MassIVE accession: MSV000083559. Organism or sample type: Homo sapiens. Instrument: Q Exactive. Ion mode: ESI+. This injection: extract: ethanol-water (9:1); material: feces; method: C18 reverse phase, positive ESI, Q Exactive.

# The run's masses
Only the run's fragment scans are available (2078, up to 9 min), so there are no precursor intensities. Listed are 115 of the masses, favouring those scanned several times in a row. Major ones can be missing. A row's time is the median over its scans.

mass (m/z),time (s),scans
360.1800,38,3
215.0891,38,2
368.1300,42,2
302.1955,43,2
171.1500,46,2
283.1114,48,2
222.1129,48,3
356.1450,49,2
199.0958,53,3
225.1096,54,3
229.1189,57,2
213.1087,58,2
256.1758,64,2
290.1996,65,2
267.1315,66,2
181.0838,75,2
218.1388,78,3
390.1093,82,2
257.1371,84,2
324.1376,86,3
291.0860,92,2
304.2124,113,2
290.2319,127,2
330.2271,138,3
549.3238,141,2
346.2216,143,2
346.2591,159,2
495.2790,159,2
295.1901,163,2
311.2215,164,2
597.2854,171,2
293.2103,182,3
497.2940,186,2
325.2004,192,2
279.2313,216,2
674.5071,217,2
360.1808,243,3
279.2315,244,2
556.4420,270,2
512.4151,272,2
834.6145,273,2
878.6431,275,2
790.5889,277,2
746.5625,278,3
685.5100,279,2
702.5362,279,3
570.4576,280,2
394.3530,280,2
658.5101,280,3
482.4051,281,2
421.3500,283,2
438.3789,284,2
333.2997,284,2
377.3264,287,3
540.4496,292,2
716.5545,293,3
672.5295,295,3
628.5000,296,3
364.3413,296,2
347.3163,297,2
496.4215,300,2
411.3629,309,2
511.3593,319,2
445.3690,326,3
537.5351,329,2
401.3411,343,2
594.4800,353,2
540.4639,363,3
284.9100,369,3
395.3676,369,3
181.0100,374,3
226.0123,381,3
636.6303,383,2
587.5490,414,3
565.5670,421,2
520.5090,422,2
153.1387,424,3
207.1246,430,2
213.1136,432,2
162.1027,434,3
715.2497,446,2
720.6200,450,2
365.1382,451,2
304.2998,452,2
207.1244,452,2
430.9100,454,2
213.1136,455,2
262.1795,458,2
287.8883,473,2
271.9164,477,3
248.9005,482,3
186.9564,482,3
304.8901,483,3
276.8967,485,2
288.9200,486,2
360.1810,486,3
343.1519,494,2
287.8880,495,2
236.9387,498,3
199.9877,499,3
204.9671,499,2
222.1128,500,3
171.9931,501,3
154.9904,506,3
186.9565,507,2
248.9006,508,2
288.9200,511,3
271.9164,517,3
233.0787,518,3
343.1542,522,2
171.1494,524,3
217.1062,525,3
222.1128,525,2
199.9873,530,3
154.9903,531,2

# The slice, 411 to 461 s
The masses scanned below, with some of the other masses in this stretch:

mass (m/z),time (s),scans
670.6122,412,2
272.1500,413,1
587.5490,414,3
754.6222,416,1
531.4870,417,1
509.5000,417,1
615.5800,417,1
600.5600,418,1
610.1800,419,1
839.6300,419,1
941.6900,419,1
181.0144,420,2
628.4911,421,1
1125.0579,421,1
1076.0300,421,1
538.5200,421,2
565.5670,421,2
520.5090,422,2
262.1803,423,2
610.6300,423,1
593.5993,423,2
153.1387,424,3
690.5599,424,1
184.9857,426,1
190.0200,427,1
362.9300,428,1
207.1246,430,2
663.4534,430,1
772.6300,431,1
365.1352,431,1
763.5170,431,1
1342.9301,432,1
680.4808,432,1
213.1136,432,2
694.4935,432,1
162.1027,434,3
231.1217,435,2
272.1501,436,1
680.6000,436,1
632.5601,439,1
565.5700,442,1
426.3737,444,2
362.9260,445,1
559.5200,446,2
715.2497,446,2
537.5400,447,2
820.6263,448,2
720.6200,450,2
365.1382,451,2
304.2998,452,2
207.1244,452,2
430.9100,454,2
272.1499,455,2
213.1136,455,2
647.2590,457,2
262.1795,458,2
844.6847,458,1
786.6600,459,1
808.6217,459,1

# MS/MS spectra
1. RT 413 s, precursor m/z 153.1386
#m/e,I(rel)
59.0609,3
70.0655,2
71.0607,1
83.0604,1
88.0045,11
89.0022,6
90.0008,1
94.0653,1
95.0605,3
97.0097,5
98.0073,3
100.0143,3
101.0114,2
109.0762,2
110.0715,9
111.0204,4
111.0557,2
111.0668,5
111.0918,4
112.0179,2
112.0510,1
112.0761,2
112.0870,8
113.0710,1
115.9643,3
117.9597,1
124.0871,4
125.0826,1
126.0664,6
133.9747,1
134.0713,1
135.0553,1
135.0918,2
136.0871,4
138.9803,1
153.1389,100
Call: Tentative composition C9H17N2+. A better scan would help confirm this.

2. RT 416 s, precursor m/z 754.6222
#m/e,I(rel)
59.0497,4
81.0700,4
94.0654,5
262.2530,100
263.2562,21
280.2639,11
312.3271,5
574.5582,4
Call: Tentatively the lipid HexCer 38:2;O2 (C44H83NO8, [M+H]+). (p = 0.65).
Annotated peaks: 59.0497: C3H7O+ | 81.0700: C6H9+ | 94.0654: C6H8N+ | 262.2530: C18H32N+ | 280.2639: C18H34NO+ | 312.3271: C20H42NO+ | 574.5582: C38H72NO2+

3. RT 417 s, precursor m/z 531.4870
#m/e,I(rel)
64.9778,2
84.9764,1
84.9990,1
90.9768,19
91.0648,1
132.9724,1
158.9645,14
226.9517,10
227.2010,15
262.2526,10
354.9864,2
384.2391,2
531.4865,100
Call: Composition C32H64N2NaO2+; not identified further. This ion alone may not settle the call.

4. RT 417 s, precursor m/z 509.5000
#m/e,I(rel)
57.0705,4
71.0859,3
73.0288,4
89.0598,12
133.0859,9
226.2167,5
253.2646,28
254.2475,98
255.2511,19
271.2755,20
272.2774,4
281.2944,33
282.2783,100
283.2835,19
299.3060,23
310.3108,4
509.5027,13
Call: [M+H]+ of C32H64N2O2; probably N-[2-(tetradecanoylamino)ethyl]hexadecanamide, CCCCCCCCCCCCCCCC(=O)NCCNC(=O)CCCCCCCCCCCCC or a near isomer. (p = 0.78).
Annotated peaks: 57.0705: C4H9+ | 73.0288: C3H5O2+ | 226.2167: C14H28NO+ | 253.2646: C16H33N2+ | 254.2475: C16H32NO+ | 271.2755: C16H35N2O+ | 281.2944: C18H37N2+ | 282.2783: C18H36NO+ | 299.3060: C18H39N2O+ | 509.5027: C32H65N2O2+ precursor

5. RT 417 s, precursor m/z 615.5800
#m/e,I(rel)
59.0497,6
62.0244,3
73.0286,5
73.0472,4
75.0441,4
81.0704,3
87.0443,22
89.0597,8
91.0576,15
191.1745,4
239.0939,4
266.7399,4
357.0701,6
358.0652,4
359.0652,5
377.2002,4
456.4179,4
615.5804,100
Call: [M+Na]+ of C38H76N2O2; probably CCCCCCCCCCCCCCCCCC(=O)NCCNC(=O)CCCCCCCCCCCCCCCCC or a near isomer. This ion alone may not settle the call. (p = 0.71).
Annotated peaks: 59.0497: C3H7O+ | 62.0244: CH4NO2+ | 73.0286: C3H5O2+ | 75.0441: C3H7O2+ | 81.0704: C6H9+ | 87.0443: C4H7O2+ | 191.1745: C9H23N2O2+ | 456.4179: C29H55NNaO+ | 615.5804: C38H76N2NaO2+ precursor

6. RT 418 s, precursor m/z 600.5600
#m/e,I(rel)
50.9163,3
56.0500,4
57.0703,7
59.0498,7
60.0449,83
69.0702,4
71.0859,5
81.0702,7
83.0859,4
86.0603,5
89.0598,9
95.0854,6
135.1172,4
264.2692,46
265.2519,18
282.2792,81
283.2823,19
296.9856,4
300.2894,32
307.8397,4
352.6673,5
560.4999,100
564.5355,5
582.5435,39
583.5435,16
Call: By mass alone: 95.0854 C7H11+, 89.0598 C4H9O2+, 86.0603 C4H8NO+, 81.0702 C6H9+, 71.0859 C5H11+, 60.0449 C2H6NO+, 59.0498 C3H7O+, 57.0703 C4H9+. No formula scored well. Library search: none.

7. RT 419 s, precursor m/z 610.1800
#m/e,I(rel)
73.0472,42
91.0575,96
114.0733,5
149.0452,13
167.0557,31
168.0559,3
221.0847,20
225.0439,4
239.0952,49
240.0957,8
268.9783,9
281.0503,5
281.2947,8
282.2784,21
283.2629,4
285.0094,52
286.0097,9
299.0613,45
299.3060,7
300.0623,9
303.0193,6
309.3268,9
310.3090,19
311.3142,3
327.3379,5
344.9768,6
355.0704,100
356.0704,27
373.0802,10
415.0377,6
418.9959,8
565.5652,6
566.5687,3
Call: Likely siloxane background ion. (p = 0.95)

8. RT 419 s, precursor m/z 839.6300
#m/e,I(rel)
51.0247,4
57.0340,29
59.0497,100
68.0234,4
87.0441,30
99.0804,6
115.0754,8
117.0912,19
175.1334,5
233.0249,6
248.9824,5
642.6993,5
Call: By mass alone: 87.0441 C4H7O2+, 59.0497 C3H7O+, 57.0340 C3H5O+. No formula scored well. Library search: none.

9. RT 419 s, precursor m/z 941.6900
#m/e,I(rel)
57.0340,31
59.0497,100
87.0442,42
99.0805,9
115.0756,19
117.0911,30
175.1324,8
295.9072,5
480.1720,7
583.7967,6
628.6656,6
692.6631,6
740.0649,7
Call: By mass alone: 115.0756 C6H11O2+, 87.0442 C4H7O2+, 59.0497 C3H7O+, 57.0340 C3H5O+. No formula scored well. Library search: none.

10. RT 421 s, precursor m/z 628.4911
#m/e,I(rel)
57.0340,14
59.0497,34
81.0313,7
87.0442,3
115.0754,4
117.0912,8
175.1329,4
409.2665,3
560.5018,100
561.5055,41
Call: By mass alone: 59.0497 C3H7O+, 57.0340 C3H5O+. No formula scored well. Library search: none.

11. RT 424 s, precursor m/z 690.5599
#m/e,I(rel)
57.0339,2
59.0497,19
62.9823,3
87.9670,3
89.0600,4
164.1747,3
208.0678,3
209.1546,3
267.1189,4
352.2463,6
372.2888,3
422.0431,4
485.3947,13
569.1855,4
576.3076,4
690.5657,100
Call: By mass alone: 89.0600 C4H9O2+, 59.0497 C3H7O+, 57.0339 C3H5O+. Often a marker: 89.0600 (polyethylene glycol unit); isomers are possible. No formula scored well. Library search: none.

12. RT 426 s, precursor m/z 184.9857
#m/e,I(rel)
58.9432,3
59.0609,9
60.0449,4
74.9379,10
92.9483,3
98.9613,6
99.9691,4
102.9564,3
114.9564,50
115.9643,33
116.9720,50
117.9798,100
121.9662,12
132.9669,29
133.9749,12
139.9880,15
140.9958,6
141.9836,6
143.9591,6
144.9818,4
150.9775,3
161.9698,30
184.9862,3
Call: Likely inorganic or metal-containing ion. (p = 0.80)

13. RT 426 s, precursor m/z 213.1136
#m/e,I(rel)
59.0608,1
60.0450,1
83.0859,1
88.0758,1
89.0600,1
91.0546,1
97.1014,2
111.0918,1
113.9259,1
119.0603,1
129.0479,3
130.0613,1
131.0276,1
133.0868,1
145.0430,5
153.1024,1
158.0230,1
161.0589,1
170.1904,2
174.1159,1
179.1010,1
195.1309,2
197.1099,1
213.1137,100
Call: Tentative composition C12H13N4+. This ion alone may not settle the call.

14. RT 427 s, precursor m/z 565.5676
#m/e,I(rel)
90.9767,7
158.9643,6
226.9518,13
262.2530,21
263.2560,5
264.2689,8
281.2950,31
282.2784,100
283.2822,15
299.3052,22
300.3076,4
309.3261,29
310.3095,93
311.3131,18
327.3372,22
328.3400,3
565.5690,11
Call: [M+H]+ of C36H72N2O2; probably N-[2-(hexadecanoylamino)ethyl]octadecanamide, CCCCCCCCCCCCCCCCCC(=O)NCCNC(=O)CCCCCCCCCCCCCCC or a near isomer. (p = 0.72).
Annotated peaks: 262.2530: C18H32N+ | 264.2689: C18H34N+ | 281.2950: C18H37N2+ | 282.2784: C18H36NO+ | 299.3052: C18H39N2O+ | 309.3261: C20H41N2+ | 310.3095: C20H40NO+ | 327.3372: C20H43N2O+ | 565.5690: C36H73N2O2+ precursor

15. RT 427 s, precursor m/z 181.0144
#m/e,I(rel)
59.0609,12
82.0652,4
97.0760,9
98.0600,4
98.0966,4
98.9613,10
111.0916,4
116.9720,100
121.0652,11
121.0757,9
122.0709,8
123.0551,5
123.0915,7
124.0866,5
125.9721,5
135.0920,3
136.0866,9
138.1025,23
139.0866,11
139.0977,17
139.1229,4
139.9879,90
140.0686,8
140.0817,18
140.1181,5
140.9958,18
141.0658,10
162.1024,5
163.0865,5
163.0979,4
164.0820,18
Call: Likely nickel adduct ion: NiC6H9N3+. (p = 0.54)

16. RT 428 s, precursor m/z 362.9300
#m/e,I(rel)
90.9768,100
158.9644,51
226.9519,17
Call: Likely salt cluster ion. (p = 0.97)

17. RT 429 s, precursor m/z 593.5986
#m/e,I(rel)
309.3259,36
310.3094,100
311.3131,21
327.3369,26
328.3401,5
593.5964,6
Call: [M+H]+ of C38H76N2O2; probably CCCCCCCCCCCCCCCCCC(=O)NCCNC(=O)CCCCCCCCCCCCCCCCC or a near isomer. (p = 0.75). Likely class: Fatty Acyls.
Annotated peaks: 309.3259: C20H41N2+ | 310.3094: C20H40NO+ | 327.3369: C20H43N2O+ | 593.5964: C38H77N2O2+ precursor

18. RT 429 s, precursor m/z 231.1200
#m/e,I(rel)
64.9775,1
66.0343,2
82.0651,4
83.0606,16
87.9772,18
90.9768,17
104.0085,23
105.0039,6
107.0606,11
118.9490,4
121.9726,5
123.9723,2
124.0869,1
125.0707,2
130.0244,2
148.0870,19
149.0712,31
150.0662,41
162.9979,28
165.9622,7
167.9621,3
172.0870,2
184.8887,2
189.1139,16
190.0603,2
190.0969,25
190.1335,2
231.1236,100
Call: By mass alone: 107.0606 C6H7N2+, 83.0606 C4H7N2+, 82.0651 C5H8N+. No formula scored well. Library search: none.

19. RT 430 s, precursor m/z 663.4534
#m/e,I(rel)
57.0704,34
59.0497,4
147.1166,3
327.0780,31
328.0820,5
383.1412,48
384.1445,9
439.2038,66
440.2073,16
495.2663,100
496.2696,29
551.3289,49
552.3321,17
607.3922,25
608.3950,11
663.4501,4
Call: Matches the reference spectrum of Tris(2,4-di-tert-butylphenyl)phosphate. Formula C42H63O4P, ion [M+H]+, structure CC(C)(C)c1ccc(OP(=O)(Oc2ccc(C(C)(C)C)cc2C(C)(C)C)Oc2ccc(C(C)(C)C)cc2C(C)(C)C)c(C(C)(C)C)c1.
Annotated peaks: 327.0780: C18H16O4P+ | 383.1412: C22H24O4P+ | 439.2038: C26H32O4P+ | 495.2663: C30H40O4P+ | 551.3289: C34H48O4P+ | 607.3922: C38H56O4P+ | 663.4501: C42H64O4P+ precursor

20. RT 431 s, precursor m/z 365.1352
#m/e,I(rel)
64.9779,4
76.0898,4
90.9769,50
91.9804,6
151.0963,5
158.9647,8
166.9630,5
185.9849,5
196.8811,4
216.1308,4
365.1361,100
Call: Tentative composition C20H22NaO5+. This ion alone may not settle the call.

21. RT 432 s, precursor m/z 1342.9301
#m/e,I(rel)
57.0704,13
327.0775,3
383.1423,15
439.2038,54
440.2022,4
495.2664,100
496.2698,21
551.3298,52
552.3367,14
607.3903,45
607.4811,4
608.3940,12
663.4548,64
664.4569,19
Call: Elutes with scan 19, and together they fit one molecule, C42H63O4P, as [M+H]+ there and [2M+NH4]+ here. That would make the ion C84H130NO8P2+.

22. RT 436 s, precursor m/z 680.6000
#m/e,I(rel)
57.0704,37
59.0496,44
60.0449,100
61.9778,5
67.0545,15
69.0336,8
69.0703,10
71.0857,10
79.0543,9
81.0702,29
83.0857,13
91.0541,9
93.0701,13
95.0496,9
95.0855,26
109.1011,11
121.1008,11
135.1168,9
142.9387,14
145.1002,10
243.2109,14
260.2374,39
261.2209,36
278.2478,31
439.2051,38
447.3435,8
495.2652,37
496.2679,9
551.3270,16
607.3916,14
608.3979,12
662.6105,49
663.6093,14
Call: By mass alone: 135.1168 C10H15+, 121.1008 C9H13+, 109.1011 C8H13+, 95.0855 C7H11+, 95.0496 C6H7O+, 93.0701 C7H9+, 91.0541 C7H7+, 83.0857 C6H11+, 81.0702 C6H9+, 79.0543 C6H7+, 71.0857 C5H11+, 69.0703 C5H9+, 67.0545 C5H7+, 60.0449 C2H6NO+, 59.0496 C3H7O+, 57.0704 C4H9+. No formula scored well. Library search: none.

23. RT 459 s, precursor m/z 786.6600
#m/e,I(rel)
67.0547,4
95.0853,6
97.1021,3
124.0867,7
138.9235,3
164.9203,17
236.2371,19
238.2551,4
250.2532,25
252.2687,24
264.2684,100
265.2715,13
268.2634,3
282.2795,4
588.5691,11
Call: By mass alone: 124.0867 C6H10N3+, 95.0853 C7H11+. No formula scored well. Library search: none.

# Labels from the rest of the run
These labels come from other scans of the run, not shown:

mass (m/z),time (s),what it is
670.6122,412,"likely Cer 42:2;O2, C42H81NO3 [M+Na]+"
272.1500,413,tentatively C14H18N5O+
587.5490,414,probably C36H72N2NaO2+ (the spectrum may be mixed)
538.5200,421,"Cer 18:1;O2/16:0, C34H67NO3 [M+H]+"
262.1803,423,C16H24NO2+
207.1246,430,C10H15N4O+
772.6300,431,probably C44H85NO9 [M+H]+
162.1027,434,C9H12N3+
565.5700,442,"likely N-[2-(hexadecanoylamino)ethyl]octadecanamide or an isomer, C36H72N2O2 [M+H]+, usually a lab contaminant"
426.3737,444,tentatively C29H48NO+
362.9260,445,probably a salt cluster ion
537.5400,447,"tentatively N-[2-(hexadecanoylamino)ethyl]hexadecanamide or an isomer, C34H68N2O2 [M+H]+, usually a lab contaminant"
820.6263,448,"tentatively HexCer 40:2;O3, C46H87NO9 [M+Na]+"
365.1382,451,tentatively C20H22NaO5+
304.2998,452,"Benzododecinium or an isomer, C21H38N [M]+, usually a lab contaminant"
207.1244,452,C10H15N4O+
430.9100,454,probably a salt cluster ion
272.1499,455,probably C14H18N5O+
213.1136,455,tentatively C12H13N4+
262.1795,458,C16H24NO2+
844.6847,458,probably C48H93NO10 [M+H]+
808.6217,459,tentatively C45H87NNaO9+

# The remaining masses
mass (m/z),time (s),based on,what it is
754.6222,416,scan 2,"tentatively HexCer 38:2;O2, C44H83NO8 [M+H]+"
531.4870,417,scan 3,probably C32H64N2NaO2+
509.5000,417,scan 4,"likely N-[2-(tetradecanoylamino)ethyl]hexadecanamide or an isomer, C32H64N2O2 [M+H]+, usually a lab contaminant"
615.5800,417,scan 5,"likely CCCCCCCCCCCCCCCCCC(=O)NCCNC(=O)CCCCCCCCCCCCCCCCC or an isomer, C38H76N2O2 [M+Na]+, usually a lab contaminant"
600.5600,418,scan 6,not assigned
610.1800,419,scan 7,probably a siloxane background ion
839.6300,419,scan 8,not assigned
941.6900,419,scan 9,not assigned
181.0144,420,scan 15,probably a nickel adduct ion
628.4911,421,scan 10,not assigned
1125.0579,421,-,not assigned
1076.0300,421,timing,probably [2M+H]+ of the molecule that gives 538.5200 (Cer 18:1;O2/16:0)
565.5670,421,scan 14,"likely N-[2-(hexadecanoylamino)ethyl]octadecanamide or an isomer, C36H72N2O2 [M+H]+, usually a lab contaminant"
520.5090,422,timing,probably [M+H-H2O]+ of the molecule that gives 538.5200 (Cer 18:1;O2/16:0)
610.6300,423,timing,"probably [M+NH4]+ of the molecule that gives 593.5993 (C38H76N2O2), usually a lab contaminant"
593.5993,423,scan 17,"likely CCCCCCCCCCCCCCCCCC(=O)NCCNC(=O)CCCCCCCCCCCCCCCCC or an isomer, C38H76N2O2 [M+H]+, usually a lab contaminant"
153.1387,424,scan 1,tentatively C9H17N2+
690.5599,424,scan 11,not assigned
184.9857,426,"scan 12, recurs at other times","probably an inorganic or metal-containing ion (perhaps background, or a peak's tail)"
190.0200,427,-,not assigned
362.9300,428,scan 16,probably a salt cluster ion
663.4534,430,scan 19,"putatively Tris(2,4-di-tert-butylphenyl)phosphate, C42H63O4P [M+H]+, usually a lab contaminant"
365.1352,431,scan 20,tentatively C20H22NaO5+
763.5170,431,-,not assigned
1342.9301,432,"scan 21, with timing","probably [2M+NH4]+ of the molecule that gives 663.4534 (putatively Tris(2,4-di-tert-butylphenyl)phosphate), usually a lab contaminant"
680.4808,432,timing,"probably [M+NH4]+ of the molecule that gives 663.4534 (putatively Tris(2,4-di-tert-butylphenyl)phosphate), usually a lab contaminant"
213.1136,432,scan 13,tentatively C12H13N4+
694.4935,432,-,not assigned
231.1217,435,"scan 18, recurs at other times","not assigned (perhaps background, or a peak's tail)"
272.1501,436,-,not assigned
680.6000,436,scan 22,not assigned
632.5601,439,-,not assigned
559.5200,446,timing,"probably [M+Na]+ of the molecule that gives 537.5400 (tentatively N-[2-(hexadecanoylamino)ethyl]hexadecanamide or an isomer), usually a lab contaminant"
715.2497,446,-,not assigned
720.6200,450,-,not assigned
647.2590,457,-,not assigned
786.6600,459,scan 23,not assigned

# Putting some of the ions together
- At 421 s, 3 masses probably come from one molecule, Cer 18:1;O2/16:0 (C34H67NO3): 538.5200 [M+H]+, 520.5090 [M+H-H2O]+ and 1076.0300 [2M+H]+.
- At 423 s, 2 masses probably come from one molecule, likely CCCCCCCCCCCCCCCCCC(=O)NCCNC(=O)CCCCCCCCCCCCCCCCC or an isomer (C38H76N2O2), usually a lab contaminant: 593.5993 [M+H]+ and 610.6300 [M+NH4]+.
- At 430 s, 3 masses probably come from one molecule, putatively Tris(2,4-di-tert-butylphenyl)phosphate (C42H63O4P), usually a lab contaminant: 663.4534 [M+H]+, 680.4808 [M+NH4]+ and 1342.9301 [2M+NH4]+.
- At 447 s, 2 masses probably come from one molecule, tentatively N-[2-(hexadecanoylamino)ethyl]hexadecanamide or an isomer (C34H68N2O2), usually a lab contaminant: 537.5400 [M+H]+ and 559.5200 [M+Na]+.